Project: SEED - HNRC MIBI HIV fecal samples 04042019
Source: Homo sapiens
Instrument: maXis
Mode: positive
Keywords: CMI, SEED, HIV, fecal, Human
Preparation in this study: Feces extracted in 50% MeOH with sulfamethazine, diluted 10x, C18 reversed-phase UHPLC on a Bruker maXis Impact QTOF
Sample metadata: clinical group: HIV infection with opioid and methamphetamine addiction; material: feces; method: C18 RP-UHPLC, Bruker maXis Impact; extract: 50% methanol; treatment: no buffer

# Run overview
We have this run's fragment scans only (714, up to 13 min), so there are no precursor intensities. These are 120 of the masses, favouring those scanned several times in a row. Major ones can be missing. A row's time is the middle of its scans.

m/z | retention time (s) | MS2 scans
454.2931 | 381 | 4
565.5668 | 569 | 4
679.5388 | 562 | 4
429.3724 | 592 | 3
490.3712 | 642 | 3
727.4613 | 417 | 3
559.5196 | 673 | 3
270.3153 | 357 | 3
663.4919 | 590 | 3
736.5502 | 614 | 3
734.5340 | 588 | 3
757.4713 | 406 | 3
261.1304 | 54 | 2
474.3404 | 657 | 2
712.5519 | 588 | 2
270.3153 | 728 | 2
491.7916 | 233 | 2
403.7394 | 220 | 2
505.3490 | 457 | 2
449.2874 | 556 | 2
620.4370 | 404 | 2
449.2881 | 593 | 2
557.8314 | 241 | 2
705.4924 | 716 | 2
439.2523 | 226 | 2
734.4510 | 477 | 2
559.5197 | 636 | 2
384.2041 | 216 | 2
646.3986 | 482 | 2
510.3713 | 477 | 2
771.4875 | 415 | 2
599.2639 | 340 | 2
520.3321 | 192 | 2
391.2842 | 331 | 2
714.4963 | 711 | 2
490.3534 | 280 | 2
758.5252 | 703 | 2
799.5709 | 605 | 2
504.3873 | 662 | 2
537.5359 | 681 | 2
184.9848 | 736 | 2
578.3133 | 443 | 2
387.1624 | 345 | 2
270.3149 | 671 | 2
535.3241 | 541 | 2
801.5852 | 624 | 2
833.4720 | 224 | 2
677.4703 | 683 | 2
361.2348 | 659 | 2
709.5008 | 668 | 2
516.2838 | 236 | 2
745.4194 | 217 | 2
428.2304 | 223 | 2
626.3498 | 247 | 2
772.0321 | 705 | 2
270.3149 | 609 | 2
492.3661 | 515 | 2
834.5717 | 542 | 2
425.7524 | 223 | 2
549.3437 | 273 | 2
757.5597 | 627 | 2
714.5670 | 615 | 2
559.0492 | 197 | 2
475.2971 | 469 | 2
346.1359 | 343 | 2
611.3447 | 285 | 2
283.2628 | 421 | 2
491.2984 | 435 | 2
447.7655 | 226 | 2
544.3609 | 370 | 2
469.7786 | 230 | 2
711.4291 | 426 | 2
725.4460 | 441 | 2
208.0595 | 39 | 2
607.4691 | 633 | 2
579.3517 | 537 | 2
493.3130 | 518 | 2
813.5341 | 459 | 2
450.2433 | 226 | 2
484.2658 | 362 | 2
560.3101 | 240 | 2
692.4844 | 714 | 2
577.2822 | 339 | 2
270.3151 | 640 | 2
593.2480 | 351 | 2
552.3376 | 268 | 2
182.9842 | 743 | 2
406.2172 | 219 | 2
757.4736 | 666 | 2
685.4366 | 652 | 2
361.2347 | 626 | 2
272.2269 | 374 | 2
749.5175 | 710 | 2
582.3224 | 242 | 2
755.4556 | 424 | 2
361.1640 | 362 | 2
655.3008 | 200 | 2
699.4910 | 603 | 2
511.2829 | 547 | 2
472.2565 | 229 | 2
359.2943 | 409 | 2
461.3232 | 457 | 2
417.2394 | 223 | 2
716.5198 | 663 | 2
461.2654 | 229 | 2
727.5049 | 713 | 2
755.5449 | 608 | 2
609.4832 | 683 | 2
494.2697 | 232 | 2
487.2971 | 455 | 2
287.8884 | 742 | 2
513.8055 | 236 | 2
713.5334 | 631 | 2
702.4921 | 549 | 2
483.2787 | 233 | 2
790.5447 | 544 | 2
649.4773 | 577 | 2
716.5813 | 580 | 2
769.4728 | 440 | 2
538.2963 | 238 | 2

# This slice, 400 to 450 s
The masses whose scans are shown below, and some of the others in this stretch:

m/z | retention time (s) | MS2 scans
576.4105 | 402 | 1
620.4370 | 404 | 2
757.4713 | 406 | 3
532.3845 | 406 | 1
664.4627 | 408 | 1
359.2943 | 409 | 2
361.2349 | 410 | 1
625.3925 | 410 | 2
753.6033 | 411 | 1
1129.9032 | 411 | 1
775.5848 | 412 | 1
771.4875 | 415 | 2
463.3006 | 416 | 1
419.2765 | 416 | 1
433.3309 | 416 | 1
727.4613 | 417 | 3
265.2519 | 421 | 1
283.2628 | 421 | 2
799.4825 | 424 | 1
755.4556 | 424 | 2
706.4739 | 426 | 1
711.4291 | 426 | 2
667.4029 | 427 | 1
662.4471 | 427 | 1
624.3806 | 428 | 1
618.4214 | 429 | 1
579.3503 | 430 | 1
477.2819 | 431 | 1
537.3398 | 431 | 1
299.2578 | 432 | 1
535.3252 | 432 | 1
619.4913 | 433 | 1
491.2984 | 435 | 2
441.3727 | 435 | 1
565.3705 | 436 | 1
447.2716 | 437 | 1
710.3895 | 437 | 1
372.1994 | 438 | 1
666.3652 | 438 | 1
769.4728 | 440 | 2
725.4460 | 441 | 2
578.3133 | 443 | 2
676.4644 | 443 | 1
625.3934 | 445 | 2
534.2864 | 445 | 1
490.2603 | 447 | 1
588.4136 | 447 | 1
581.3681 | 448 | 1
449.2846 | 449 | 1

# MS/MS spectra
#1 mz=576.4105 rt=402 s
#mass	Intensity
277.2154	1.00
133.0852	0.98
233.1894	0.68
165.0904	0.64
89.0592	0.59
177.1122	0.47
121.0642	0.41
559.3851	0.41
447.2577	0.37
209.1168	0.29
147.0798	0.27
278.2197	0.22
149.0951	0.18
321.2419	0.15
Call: Tentatively Anapoe-X-114, CC(C)(C)CC(C)(C)c1ccc(OCCOCCOCCOCCOCCOCCOCCOCCO)cc1 (C30H54O9, [M+NH4]+). Confidence 0.59.
Fragment ions: m/z 89.0592 C4H9O2+ | m/z 121.0642 C8H9O+ | m/z 133.0852 C6H13O3+ | m/z 147.0798 C10H11O+ | m/z 149.0951 C10H13O+ | m/z 165.0904 C10H13O2+ | m/z 177.1122 C8H17O4+ | m/z 209.1168 C12H17O3+ | m/z 233.1894 C16H25O+ | m/z 277.2154 C18H29O2+ | m/z 447.2577 C22H39O9+
Candidates for C30H54O9 [M+NH4]+, with the chance of each: Anapoe-X-114, CC(C)(C)CC(C)(C)c1ccc(OCCOCCOCCOCCOCCOCCOCCOCCO)cc1, p=59% | something else, p=41%

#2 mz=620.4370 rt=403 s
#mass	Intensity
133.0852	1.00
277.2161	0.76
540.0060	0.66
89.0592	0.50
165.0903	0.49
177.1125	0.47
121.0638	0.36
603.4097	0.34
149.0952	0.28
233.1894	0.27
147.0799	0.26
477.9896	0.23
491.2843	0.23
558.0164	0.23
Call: Tentatively Igepal CA, CC(C)(C)CC(C)(C)c1ccc(OCCOCCOCCOCCOCCOCCOCCOCCOCCO)cc1 (C32H58O10, [M+NH4]+). Confidence 0.51. Class: Benzene and substituted derivatives.
Fragment ions: m/z 89.0592 C4H9O2+ | m/z 121.0638 C8H9O+ | m/z 133.0852 C6H13O3+ | m/z 147.0799 C10H11O+ | m/z 149.0952 C10H13O+ | m/z 165.0903 C10H13O2+ | m/z 233.1894 C16H25O+ | m/z 277.2161 C18H29O2+ | m/z 491.2843 C24H43O10+ | m/z 603.4097 C32H59O10+
Candidates for C32H58O10 [M+NH4]+, with the chance of each: Igepal CA, CC(C)(C)CC(C)(C)c1ccc(OCCOCCOCCOCCOCCOCCOCCOCCOCCO)cc1, p=51% | CCCCCCCCc1ccc(OCCOCCOCCOCCOCCOCCOCCOCCOCCO)cc1, p=13% | CC(C)CCCCCc1ccc(OCCOCCOCCOCCOCCOCCOCCOCCOCCO)cc1, p=4% | something else, p=32%

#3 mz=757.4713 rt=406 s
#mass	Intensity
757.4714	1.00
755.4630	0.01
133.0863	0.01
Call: Ion formula probably C38H70NaO13+. Another ion of the same compound would help confirm this.

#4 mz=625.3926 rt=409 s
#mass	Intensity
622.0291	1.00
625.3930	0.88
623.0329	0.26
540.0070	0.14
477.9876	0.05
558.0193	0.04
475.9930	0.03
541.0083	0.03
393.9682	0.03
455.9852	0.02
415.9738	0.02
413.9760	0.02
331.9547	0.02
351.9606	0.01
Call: Composition C32H58NaO10+; not identified further. Another ion of the same compound would help confirm this. Some main peaks are unassigned, so the spectrum may be mixed.

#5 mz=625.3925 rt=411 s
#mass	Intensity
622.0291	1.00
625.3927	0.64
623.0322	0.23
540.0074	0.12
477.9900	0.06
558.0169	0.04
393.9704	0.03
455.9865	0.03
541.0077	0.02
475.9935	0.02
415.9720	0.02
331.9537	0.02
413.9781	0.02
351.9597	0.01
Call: Composition C32H58NaO10+; not identified further. Another ion of the same compound would help confirm this. Some main peaks are unassigned, so the spectrum may be mixed.

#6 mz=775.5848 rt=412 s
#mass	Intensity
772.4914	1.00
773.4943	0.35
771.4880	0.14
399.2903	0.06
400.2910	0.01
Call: Composition C48H80NaO6+; not identified further. This scan alone may not settle the call. Some main peaks are unassigned, so the spectrum may be mixed.

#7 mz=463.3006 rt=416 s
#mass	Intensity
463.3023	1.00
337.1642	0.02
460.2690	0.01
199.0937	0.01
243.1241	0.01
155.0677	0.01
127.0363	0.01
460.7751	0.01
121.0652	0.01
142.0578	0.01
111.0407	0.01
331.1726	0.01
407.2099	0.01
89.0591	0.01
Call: Ion formula probably C25H44NaO6+. This scan alone may not settle the call.

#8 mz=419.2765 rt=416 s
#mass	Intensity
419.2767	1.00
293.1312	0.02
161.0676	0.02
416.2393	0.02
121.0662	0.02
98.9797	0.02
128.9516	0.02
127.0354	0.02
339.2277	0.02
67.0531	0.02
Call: Ion formula probably C23H40NaO5+. This scan alone may not settle the call.

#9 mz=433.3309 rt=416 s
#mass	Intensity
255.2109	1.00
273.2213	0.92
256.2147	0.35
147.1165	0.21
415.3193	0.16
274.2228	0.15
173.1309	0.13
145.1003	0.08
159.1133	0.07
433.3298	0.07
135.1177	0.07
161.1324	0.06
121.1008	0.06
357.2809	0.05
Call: [M+H]+ of C27H44O4; a weak lead is Barbourgenin, CC1C2C(CC3C4CCC5CC(O)CCC5(C)C4CCC32C)OC12CCC(CO)CO2 or something close to it. Confidence 0.50.
Fragment ions: m/z 121.1008 C9H13+ | m/z 145.1003 C11H13+ | m/z 147.1165 C11H15+ | m/z 161.1324 C12H17+ | m/z 173.1309 C13H17+ | m/z 255.2109 C19H27+ | m/z 273.2213 C19H29O+ | m/z 415.3193 C27H43O3+ | m/z 433.3298 precursor

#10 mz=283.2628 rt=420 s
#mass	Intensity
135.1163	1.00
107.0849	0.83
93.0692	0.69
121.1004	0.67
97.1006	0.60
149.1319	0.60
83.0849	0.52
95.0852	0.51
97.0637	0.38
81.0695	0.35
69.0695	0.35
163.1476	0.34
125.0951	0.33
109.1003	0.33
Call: Composition C18H35O2+; not identified further. Confidence 1.00. Class: Fatty Acyls.
Fragment ions: m/z 69.0695 C5H9+ | m/z 81.0695 C6H9+ | m/z 83.0849 C6H11+ | m/z 93.0692 C7H9+ | m/z 95.0852 C7H11+ | m/z 97.0637 C6H9O+ | m/z 97.1006 C7H13+ | m/z 107.0849 C8H11+ | m/z 109.1003 C8H13+ | m/z 121.1004 C9H13+ | m/z 125.0951 C8H13O+ | m/z 135.1163 C10H15+ | m/z 149.1319 C11H17+

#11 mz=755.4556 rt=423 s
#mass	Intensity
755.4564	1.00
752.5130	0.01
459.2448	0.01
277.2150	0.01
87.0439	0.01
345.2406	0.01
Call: Ion C38H68NaO13+, likely [M+Na]+ of C38H68O13; structure open. Another ion of the same compound would help confirm this. Confidence 0.86.
Fragment ions: m/z 87.0439 C4H7O2+ | m/z 277.2150 C18H29O2+ | m/z 345.2406 C22H33O3+ | m/z 755.4564 precursor

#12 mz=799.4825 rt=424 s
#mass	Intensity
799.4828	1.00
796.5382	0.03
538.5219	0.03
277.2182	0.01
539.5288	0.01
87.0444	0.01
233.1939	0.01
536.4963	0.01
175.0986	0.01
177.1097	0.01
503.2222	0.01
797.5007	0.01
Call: Ion formula probably C40H72NaO14+. Another ion of the same compound would help confirm this.

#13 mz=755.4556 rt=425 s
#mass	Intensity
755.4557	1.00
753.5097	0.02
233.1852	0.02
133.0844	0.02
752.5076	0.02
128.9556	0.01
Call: Composition C38H68NaO13+; not identified further. Another ion of the same compound would help confirm this.

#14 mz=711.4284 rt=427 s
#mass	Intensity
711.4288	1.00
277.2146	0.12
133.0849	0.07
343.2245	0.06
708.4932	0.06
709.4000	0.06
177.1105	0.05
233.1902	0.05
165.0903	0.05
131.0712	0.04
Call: Ion formula probably C36H64NaO12+. Another ion of the same compound would help confirm this. Confidence 0.68.
Fragment ions: m/z 133.0849 C6H13O3+ | m/z 165.0903 C10H13O2+ | m/z 177.1105 C8H17O4+ | m/z 233.1902 C16H25O+ | m/z 277.2146 C18H29O2+ | m/z 711.4288 precursor

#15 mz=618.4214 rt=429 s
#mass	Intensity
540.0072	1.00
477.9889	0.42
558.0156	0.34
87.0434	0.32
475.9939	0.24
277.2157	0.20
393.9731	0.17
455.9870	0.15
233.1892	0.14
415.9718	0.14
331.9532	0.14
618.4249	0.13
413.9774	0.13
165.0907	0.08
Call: Composition C32H60NO10+; not identified further. Some main peaks are unassigned, so the spectrum may be mixed.

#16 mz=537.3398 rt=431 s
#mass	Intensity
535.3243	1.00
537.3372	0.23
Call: Ion formula probably C28H50NaO8+. Another ion of the same compound would help confirm this.

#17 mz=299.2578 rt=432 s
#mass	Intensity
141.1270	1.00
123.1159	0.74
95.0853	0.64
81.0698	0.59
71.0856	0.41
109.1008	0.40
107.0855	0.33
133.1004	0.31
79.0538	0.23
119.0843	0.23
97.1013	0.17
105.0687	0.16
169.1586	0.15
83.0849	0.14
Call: Tentatively 10-Oxooctadecanoic acid, CCCCCCCCC(=O)CCCCCCCCC(=O)O (C18H34O3, [M+H]+). Confidence 0.65. Class: Fatty Acyls.
Fragment ions: m/z 71.0856 C5H11+ | m/z 79.0538 C6H7+ | m/z 81.0698 C6H9+ | m/z 83.0849 C6H11+ | m/z 95.0853 C7H11+ | m/z 97.1013 C7H13+ | m/z 105.0687 C8H9+ | m/z 107.0855 C8H11+ | m/z 109.1008 C8H13+ | m/z 119.0843 C9H11+ | m/z 123.1159 C9H15+ | m/z 133.1004 C10H13+ | m/z 141.1270 C9H17O+ | m/z 169.1586 C11H21O+
Candidates for C18H34O3 [M+H]+, with the chance of each: 10-Oxooctadecanoic acid, CCCCCCCCC(=O)CCCCCCCCC(=O)O, p=65% | something else, p=35%

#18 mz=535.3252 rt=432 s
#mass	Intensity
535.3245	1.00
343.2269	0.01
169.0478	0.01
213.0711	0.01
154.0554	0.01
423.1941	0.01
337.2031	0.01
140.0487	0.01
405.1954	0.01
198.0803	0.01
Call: Composition C28H48NaO8+; not identified further. This scan alone may not settle the call.

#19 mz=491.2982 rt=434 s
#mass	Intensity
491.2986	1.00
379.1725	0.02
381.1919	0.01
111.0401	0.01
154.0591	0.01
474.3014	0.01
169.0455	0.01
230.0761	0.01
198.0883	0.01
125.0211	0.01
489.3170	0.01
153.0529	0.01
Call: Ion C26H44NaO7+, likely [M+Na]+ of C26H44O7; structure open. This scan alone may not settle the call. Confidence 0.78.
Fragment ions: m/z 125.0211 C4H6NaO3+ | m/z 169.0455 C6H10NaO4+ | m/z 198.0883 C10H14O4+• | m/z 379.1725 C18H28NaO7+ | m/z 491.2986 precursor

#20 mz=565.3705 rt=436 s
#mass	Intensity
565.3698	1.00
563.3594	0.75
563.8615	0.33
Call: Ion formula probably C30H54NaO8+. Another ion of the same compound would help confirm this.

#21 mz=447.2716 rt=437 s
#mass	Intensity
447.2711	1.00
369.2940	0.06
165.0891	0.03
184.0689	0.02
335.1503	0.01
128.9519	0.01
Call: Composition C24H40NaO6+; not identified further. This scan alone may not settle the call.

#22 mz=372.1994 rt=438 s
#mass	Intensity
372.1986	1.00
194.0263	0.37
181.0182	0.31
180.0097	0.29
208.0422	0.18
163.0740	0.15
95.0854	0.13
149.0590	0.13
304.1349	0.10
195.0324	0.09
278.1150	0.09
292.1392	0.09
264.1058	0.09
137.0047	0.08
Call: Ion formula probably C22H30NO2S+. Confidence 0.54.
Fragment ions: m/z 95.0854 C7H11+ | m/z 137.0047 C7H5OS+ | m/z 149.0590 C9H9O2+ | m/z 163.0740 C10H11O2+ | m/z 180.0097 C8H6NO2S+ | m/z 181.0182 C8H7NO2S+• | m/z 194.0263 C9H8NO2S+ | m/z 208.0422 C10H10NO2S+ | m/z 304.1349 C17H22NO2S+ | m/z 372.1986 precursor
Candidates for C22H29NO2S [M+H]+, with the chance of each: CC1=CCCC2C1(C)CCC(C)C2(C)Cc1cc(O)cc2nc(S)oc12 (in silico), p=12% | something else, p=88%

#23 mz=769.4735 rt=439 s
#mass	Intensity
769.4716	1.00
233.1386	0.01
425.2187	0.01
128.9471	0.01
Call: Ion formula probably C39H70NaO13+. Another ion of the same compound would help confirm this.

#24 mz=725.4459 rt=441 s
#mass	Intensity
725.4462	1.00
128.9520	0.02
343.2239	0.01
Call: Ion formula probably C43H67O5P2+. This scan alone may not settle the call.

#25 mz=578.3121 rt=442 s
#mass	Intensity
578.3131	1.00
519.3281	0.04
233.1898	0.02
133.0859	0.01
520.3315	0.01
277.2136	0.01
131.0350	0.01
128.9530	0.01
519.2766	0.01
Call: Ion formula probably C29H49NNaO7S+. Another ion of the same compound would help confirm this. Confidence 0.77.
Fragment ions: m/z 131.0350 C8H5NO+• | m/z 233.1898 C16H25O+ | m/z 519.2766 C29H43O6S+ | m/z 519.3281 C28H48NaO7+ | m/z 578.3131 precursor

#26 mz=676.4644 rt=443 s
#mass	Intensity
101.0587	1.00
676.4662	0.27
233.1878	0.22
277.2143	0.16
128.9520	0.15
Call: Ion C35H66NO11+, likely [M+NH4]+ of C35H62O11; structure open. This scan alone may not settle the call. Confidence 0.91.
Fragment ions: m/z 101.0587 C5H9O2+ | m/z 277.2143 C18H29O2+ | m/z 676.4662 precursor
Candidates for C35H62O11 [M+NH4]+, with the chance of each: CCC(=O)OCCOCCOCCOCCOCCOCCOCCOCCOCCOc1ccc(C(C)(C)CC(C)(C)C)cc1 (in silico), p=10% | something else, p=90%

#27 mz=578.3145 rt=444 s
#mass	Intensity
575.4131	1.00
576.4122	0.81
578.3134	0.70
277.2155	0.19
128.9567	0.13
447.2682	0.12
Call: Ion formula probably C29H49NNaO7S+. Another ion of the same compound would help confirm this. Some main peaks are unassigned, so the spectrum may be mixed.

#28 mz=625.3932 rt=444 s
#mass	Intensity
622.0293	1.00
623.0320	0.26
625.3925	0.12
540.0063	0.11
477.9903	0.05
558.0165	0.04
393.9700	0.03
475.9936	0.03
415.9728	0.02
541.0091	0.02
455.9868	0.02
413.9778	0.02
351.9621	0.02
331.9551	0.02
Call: Ion formula probably C32H58NaO10+. Another ion of the same compound would help confirm this. Some main peaks are unassigned, so the spectrum may be mixed.

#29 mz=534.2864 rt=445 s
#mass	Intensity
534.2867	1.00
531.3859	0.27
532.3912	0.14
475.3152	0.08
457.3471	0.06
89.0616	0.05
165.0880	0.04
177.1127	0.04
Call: Ion formula probably C27H45NNaO6S+. This scan alone may not settle the call.

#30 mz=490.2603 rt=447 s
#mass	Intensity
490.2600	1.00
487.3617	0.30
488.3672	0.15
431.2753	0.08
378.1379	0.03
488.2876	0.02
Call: Ion formula probably C25H41NNaO5S+. Another ion of the same compound would help confirm this.

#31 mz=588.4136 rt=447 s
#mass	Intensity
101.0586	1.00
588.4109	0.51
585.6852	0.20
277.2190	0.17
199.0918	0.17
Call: Ion C31H58NO9+, likely [M+NH4]+ of C31H54O9; structure open. This scan alone may not settle the call. Confidence 0.79.
Fragment ions: m/z 101.0586 C5H9O2+ | m/z 588.4109 precursor
Candidates for C31H54O9 [M+NH4]+, with the chance of each: CCCCCCCCc1ccc(OCCOCCOCCOCCOCCOCCOCCOC(=O)CC)cc1 (in silico), p=13% | CCCCCCCCc1ccc(OCCOCCOCCOCCOCCOCCOCCC(=O)OCC)cc1, p=3% | something else, p=84%

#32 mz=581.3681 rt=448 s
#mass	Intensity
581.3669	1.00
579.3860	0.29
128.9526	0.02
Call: Ion formula probably C30H54NaO9+. Another ion of the same compound would help confirm this.

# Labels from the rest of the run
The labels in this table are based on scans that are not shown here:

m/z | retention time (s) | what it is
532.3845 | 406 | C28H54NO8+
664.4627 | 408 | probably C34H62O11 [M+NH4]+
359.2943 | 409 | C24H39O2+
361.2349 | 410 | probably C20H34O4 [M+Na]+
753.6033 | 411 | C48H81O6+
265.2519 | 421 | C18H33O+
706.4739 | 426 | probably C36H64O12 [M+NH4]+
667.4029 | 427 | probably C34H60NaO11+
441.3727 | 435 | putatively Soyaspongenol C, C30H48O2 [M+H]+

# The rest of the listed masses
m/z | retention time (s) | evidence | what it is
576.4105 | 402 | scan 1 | tentatively Anapoe-X-114, C30H54O9 [M+NH4]+, usually a lab contaminant
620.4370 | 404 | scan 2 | tentatively Igepal CA, C32H58O10 [M+NH4]+, usually a lab contaminant
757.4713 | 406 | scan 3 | tentatively C38H70NaO13+
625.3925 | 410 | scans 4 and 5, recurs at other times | probably C32H58NaO10+ (the spectrum may be mixed) (perhaps background, or a peak's tail)
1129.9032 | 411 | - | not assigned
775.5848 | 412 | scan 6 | probably C48H80NaO6+ (the spectrum may be mixed)
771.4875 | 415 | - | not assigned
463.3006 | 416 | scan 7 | tentatively C25H44NaO6+
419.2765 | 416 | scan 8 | tentatively C23H40NaO5+
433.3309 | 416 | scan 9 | tentatively Barbourgenin or an isomer, C27H44O4 [M+H]+
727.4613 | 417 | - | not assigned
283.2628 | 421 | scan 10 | C18H35O2+
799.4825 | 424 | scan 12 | tentatively C40H72NaO14+
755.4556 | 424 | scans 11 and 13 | probably C38H68O13 [M+Na]+
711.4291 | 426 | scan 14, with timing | probably [M+Na]+ of the molecule that gives 706.4739 (C36H64O12)
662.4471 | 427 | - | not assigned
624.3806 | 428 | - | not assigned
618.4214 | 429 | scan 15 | probably C32H60NO10+ (the spectrum may be mixed)
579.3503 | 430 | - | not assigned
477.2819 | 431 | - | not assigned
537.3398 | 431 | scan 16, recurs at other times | tentatively C28H50NaO8+ (perhaps background, or a peak's tail)
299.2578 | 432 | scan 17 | tentatively 10-Oxooctadecanoic acid, C18H34O3 [M+H]+
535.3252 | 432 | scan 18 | probably C28H48NaO8+
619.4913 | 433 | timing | probably [2M+Na]+ of the molecule that gives 299.2578 (tentatively 10-Oxooctadecanoic acid)
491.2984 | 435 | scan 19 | probably C26H44O7 [M+Na]+
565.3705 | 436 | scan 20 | tentatively C30H54NaO8+
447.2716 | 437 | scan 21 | probably C24H40NaO6+
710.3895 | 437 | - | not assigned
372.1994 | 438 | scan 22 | tentatively C22H30NO2S+
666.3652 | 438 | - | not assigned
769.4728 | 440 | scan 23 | tentatively C39H70NaO13+
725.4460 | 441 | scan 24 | tentatively C43H67O5P2+
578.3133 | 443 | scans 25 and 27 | tentatively C29H49NNaO7S+
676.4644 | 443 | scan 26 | probably C35H62O11 [M+NH4]+
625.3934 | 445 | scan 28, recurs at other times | tentatively C32H58NaO10+ (the spectrum may be mixed) (perhaps background, or a peak's tail)
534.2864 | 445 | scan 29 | tentatively C27H45NNaO6S+
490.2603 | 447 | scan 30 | tentatively C25H41NNaO5S+
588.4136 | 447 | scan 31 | probably C31H54O9 [M+NH4]+
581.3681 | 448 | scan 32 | tentatively C30H54NaO9+
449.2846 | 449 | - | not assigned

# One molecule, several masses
- At 426 s, 2 masses probably come from one molecule, C36H64O12: 706.4739 [M+NH4]+ and 711.4291 [M+Na]+.
- At 432 s, 2 masses probably come from one molecule, tentatively 10-Oxooctadecanoic acid (C18H34O3): 299.2578 [M+H]+ and 619.4913 [2M+Na]+.